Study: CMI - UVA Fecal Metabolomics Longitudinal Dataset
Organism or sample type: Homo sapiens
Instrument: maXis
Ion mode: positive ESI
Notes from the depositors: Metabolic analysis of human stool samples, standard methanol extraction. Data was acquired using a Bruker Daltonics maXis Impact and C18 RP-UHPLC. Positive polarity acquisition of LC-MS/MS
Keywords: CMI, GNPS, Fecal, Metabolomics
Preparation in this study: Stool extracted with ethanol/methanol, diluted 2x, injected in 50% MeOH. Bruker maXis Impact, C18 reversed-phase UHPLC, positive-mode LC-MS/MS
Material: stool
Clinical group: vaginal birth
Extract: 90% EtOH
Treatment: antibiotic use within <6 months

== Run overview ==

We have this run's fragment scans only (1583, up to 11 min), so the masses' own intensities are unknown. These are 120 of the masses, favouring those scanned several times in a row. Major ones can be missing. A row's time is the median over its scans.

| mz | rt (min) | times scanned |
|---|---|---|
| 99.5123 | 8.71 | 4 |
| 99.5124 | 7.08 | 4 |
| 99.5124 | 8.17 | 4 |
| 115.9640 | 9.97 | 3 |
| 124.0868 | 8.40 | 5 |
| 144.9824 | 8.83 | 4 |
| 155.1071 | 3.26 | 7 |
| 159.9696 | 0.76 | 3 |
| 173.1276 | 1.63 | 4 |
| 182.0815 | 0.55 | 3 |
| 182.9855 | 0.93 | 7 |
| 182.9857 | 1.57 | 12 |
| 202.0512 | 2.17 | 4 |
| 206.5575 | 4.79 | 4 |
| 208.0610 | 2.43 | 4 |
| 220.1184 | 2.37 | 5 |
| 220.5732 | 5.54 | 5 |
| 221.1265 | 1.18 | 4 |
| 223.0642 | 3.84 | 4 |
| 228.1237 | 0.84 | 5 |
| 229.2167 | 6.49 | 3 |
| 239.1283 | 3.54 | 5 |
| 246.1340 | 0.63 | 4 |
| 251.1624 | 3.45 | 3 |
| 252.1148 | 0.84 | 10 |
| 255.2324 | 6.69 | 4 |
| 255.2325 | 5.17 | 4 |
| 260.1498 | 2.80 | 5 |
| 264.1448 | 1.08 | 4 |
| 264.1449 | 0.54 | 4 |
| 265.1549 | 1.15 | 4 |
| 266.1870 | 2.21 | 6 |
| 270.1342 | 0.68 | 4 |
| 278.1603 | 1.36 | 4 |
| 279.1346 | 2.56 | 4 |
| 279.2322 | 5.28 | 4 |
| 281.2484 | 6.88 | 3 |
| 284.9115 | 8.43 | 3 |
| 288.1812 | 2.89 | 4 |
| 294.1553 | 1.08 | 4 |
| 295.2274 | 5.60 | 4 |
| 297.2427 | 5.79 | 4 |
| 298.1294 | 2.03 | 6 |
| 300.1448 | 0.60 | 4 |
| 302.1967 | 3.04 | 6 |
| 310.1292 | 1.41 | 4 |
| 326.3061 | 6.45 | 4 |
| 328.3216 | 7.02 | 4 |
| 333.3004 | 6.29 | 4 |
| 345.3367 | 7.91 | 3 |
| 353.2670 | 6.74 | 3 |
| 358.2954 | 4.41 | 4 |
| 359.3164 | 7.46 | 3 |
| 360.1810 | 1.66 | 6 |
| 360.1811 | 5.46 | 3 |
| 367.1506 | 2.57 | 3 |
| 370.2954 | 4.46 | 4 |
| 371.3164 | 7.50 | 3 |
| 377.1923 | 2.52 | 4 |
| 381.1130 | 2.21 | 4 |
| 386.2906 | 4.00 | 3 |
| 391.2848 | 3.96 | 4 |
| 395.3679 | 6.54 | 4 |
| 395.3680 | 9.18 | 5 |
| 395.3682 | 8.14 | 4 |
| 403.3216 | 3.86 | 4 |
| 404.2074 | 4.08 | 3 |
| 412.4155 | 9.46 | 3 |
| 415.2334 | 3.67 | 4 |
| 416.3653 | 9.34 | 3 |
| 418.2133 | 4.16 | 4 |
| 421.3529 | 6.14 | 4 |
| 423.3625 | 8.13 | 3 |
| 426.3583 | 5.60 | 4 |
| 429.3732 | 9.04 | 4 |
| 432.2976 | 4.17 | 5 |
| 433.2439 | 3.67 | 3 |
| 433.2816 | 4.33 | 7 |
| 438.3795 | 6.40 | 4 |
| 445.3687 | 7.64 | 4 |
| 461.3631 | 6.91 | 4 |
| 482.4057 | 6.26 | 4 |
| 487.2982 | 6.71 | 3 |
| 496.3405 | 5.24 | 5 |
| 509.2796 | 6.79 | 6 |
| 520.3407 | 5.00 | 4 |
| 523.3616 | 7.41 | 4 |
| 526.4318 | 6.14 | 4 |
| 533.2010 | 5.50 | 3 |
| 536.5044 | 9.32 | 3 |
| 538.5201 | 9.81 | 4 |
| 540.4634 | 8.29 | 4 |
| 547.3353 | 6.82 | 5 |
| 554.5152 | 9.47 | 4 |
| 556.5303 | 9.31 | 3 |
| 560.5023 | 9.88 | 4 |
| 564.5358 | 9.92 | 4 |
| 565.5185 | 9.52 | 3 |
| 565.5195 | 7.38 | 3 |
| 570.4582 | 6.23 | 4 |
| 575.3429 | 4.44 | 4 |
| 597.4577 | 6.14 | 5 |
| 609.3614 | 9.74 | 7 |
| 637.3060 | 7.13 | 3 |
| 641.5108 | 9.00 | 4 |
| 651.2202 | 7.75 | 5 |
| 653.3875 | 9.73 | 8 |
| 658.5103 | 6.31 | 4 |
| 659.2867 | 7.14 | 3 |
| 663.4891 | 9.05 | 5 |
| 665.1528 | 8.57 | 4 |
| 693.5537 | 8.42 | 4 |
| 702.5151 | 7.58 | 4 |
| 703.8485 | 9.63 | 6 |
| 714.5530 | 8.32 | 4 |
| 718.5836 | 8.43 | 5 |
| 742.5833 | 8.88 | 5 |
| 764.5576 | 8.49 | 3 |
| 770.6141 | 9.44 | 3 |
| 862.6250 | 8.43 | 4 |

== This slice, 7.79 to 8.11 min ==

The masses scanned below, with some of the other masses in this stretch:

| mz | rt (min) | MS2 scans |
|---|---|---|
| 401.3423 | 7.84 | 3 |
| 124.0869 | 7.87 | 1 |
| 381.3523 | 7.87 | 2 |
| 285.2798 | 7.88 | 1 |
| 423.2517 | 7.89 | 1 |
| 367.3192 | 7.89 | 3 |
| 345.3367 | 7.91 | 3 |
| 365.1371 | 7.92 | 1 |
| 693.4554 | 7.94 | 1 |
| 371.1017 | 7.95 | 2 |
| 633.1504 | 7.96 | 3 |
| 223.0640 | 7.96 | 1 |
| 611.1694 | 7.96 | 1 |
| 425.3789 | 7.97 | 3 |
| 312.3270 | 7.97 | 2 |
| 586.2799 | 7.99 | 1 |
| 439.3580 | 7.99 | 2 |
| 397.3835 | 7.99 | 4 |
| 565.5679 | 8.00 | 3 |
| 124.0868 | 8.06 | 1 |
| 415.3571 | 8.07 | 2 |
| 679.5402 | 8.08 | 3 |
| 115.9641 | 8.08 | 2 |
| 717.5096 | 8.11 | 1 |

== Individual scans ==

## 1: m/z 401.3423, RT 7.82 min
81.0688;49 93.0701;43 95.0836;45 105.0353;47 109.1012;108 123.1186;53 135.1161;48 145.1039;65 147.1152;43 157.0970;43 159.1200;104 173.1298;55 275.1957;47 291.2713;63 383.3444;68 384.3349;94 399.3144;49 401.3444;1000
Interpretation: Small ions: 109.1012 C8H13+, 93.0701 C7H9+.

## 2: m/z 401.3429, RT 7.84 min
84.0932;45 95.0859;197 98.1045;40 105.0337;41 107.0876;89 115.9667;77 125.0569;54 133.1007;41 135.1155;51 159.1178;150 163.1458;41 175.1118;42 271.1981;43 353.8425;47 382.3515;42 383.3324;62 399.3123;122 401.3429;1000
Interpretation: Best ion formula, uncertain: C27H45O2+.

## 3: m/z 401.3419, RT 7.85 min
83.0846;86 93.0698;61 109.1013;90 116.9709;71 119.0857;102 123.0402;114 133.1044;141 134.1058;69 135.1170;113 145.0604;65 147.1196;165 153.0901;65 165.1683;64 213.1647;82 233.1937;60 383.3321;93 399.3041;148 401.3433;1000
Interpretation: Composition C27H45O2+; not identified further.

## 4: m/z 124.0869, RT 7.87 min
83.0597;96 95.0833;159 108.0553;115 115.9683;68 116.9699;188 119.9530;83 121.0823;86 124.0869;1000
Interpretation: Best ion formula, uncertain: C6H10N3+. This scan alone may not settle the call.

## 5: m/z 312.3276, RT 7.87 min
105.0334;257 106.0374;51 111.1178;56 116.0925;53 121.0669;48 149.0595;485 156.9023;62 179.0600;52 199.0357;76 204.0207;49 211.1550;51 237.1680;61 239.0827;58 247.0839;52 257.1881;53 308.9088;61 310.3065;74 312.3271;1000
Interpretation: Best ion formula, uncertain: C20H42NO+. This scan alone may not settle the call.

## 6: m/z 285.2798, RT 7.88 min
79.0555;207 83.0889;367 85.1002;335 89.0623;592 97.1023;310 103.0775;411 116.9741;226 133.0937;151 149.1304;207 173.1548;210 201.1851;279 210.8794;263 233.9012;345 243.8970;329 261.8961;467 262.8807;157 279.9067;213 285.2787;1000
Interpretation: Best ion formula, uncertain: C18H37O2+. This scan alone may not settle the call. Much of the strong signal is not assigned to this ion.

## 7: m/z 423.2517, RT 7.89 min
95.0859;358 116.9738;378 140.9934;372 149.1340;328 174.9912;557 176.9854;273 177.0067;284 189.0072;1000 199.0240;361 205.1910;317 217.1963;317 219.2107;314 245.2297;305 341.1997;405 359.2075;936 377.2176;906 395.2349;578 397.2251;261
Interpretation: Small ions: 95.0859 C7H11+.

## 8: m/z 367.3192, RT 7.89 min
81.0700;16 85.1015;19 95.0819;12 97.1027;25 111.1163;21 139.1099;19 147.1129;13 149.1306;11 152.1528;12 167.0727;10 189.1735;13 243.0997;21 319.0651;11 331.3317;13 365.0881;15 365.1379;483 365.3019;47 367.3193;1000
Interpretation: Best ion formula, uncertain: C21H44NaO3+. This ion alone may not settle the call.

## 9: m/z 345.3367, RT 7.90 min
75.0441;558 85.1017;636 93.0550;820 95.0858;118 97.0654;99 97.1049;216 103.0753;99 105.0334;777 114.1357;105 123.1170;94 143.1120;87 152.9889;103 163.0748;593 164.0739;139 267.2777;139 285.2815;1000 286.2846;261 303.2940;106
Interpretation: Ion C21H45O3+, likely [M+H]+ of C21H44O3; structure open.

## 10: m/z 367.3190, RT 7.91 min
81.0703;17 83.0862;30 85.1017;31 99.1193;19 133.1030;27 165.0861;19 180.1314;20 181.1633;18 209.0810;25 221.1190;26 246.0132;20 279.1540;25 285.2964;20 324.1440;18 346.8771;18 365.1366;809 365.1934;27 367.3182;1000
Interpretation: Appears at about the same time as scan 9, and the two masses fit one molecule, C21H44O3, as [M+H]+ there and [M+Na]+ here. The ion is then C21H44NaO3+.

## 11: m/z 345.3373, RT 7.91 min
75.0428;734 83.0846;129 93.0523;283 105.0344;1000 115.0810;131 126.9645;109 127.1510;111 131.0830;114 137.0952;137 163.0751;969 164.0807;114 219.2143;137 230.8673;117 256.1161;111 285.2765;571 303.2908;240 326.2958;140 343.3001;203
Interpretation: Best ion formula, uncertain: C21H45O3+. This scan alone may not settle the call.

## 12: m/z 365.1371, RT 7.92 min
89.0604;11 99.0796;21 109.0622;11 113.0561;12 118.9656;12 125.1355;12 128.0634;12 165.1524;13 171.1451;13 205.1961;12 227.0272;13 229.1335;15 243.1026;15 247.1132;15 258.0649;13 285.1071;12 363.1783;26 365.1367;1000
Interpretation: Best ion formula, uncertain: C20H22NaO5+. This scan alone may not settle the call.

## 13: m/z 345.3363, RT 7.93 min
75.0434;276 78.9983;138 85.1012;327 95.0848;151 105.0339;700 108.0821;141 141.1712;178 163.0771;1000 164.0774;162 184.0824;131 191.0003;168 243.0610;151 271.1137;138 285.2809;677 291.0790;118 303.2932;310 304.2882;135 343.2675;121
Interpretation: Best ion formula, uncertain: C21H45O3+. Much of the strong signal is not assigned to this ion.

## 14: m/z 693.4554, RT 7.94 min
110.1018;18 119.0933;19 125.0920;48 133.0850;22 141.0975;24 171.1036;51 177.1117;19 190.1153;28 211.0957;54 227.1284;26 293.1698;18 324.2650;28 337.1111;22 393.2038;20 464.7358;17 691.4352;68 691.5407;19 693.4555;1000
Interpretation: Composition C37H66NaO10+; not identified further. This scan alone may not settle the call.

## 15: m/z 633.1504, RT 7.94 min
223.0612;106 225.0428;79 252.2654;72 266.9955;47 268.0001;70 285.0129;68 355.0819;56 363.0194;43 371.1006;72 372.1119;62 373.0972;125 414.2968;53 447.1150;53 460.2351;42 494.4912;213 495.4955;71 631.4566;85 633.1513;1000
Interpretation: Unassigned.

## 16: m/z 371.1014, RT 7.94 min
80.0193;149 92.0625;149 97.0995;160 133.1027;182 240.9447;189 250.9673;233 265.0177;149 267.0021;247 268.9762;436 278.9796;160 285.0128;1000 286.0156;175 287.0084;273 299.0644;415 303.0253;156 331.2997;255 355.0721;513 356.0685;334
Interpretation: No annotation.

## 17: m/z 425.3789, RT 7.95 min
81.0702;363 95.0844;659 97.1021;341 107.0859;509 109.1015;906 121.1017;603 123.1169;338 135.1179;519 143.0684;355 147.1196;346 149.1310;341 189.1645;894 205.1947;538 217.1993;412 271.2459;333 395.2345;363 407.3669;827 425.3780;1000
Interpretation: Composition C30H49O+; not identified further.

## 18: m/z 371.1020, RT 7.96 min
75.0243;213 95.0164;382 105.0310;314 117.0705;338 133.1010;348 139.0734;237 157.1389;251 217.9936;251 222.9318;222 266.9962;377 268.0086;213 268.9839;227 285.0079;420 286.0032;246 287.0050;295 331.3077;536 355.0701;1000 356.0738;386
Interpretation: Small ions: 133.1010 C10H13+, 117.0705 C9H9+.

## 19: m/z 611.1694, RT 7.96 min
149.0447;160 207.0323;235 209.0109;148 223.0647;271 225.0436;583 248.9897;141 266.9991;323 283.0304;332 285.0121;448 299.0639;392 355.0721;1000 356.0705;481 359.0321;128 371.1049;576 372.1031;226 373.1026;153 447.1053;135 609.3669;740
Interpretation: Small ions: 149.0447 C5H9O5+.

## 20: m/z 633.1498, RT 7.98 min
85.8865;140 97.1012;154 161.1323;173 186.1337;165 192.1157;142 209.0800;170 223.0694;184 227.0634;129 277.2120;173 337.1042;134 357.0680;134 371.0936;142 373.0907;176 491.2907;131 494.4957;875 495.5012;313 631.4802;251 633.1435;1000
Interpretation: Small ions: 161.1323 C12H17+, 97.1012 C7H13+.

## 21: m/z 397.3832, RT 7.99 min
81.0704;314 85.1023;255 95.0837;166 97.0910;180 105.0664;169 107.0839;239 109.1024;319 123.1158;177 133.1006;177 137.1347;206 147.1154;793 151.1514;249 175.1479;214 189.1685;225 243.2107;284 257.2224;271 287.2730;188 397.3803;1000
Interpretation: Small ions: 105.0664 C3H9N2O2+, 81.0704 C6H9+.

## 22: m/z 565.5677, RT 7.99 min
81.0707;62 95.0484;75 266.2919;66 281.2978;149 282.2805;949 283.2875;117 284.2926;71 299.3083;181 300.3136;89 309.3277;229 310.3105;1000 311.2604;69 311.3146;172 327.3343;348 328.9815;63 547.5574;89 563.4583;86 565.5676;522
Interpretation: Likely N-[2-(hexadecanoylamino)ethyl]octadecanamide, CCCCCCCCCCCCCCCCCC(=O)NCCNC(=O)CCCCCCCCCCCCCCC or a close isomer (C36H72N2O2, [M+H]+). This scan alone may not settle the call. Confidence 0.74.
Peak assignments:
  565.5676 C36H73N2O2+ precursor
  547.5574 C36H71N2O+ (H2O lost)
  310.3105 C20H40NO+
  309.3277 C20H41N2+
  282.2805 C18H36NO+
  95.0484 C6H7O+
  81.0707 C6H9+

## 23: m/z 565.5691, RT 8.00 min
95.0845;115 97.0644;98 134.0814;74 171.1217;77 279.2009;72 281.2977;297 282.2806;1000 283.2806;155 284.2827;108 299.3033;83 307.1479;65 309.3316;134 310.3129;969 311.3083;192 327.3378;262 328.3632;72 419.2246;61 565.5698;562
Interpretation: Composition C36H73N2O2+; not identified further. This scan alone may not settle the call.

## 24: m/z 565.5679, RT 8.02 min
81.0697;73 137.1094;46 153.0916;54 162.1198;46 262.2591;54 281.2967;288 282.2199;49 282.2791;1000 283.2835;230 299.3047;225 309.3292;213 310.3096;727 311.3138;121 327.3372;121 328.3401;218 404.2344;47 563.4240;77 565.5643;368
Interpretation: Ion C36H73N2O2+, likely [M+H]+ of C36H72N2O2; structure open. Confidence 0.79.
Peak assignments:
  565.5643 C36H73N2O2+ precursor
  327.3372 C20H43N2O+
  310.3096 C20H40NO+
  299.3047 C18H39N2O+
  282.2791 C18H36NO+
  153.0916 C9H13O2+
  81.0697 C6H9+
Ranked candidates for C36H72N2O2 [M+H]+:
  N-[2-(hexadecanoylamino)ethyl]octadecanamide, CCCCCCCCCCCCCCCCCC(=O)NCCNC(=O)CCCCCCCCCCCCCCC: 0.21
  N-[4-(hexadecanoylamino)butyl]hexadecanamide, CCCCCCCCCCCCCCCC(=O)NCCCCNC(=O)CCCCCCCCCCCCCCC: 0.09
  not listed: 0.70

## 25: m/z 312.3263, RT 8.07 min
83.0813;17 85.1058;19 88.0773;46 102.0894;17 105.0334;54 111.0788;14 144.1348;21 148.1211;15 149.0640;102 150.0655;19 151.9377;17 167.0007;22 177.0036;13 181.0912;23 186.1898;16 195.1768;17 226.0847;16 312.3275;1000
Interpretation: Composition C20H42NO+; not identified further. This scan alone may not settle the call.

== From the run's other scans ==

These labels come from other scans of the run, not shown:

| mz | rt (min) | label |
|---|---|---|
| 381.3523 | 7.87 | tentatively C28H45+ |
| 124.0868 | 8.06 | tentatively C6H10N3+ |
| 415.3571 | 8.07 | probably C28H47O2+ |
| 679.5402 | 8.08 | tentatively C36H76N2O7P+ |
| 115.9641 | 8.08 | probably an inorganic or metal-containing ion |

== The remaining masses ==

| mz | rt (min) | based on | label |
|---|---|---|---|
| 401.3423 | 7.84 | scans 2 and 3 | tentatively C27H45O2+ |
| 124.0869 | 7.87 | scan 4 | tentatively C6H10N3+ |
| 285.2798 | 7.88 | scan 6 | tentatively C18H37O2+ (the spectrum may be mixed) |
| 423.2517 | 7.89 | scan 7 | unknown |
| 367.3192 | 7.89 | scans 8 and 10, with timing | probably [M+Na]+ of the molecule that gives 345.3367 (C21H44O3) |
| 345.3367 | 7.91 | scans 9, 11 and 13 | probably C21H44O3 [M+H]+ |
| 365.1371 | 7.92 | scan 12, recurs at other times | tentatively C20H22NaO5+ (perhaps background, or a peak's tail) |
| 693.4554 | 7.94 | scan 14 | probably C37H66NaO10+ |
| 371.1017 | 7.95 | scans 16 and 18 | unknown |
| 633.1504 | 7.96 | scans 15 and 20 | unknown |
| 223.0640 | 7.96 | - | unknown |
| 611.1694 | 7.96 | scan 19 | unknown |
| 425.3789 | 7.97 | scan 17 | probably C30H49O+ |
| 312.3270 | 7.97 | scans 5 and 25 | tentatively C20H42NO+ |
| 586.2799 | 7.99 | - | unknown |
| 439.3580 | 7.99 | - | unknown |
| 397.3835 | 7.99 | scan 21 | unknown |
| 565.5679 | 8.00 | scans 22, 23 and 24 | likely N-[2-(hexadecanoylamino)ethyl]octadecanamide or an isomer, C36H72N2O2 [M+H]+, usually a lab contaminant |
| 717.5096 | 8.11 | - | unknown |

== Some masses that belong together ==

- At 7.91 min, 2 masses probably come from one molecule, C21H44O3: 345.3367 [M+H]+ and 367.3192 [M+Na]+.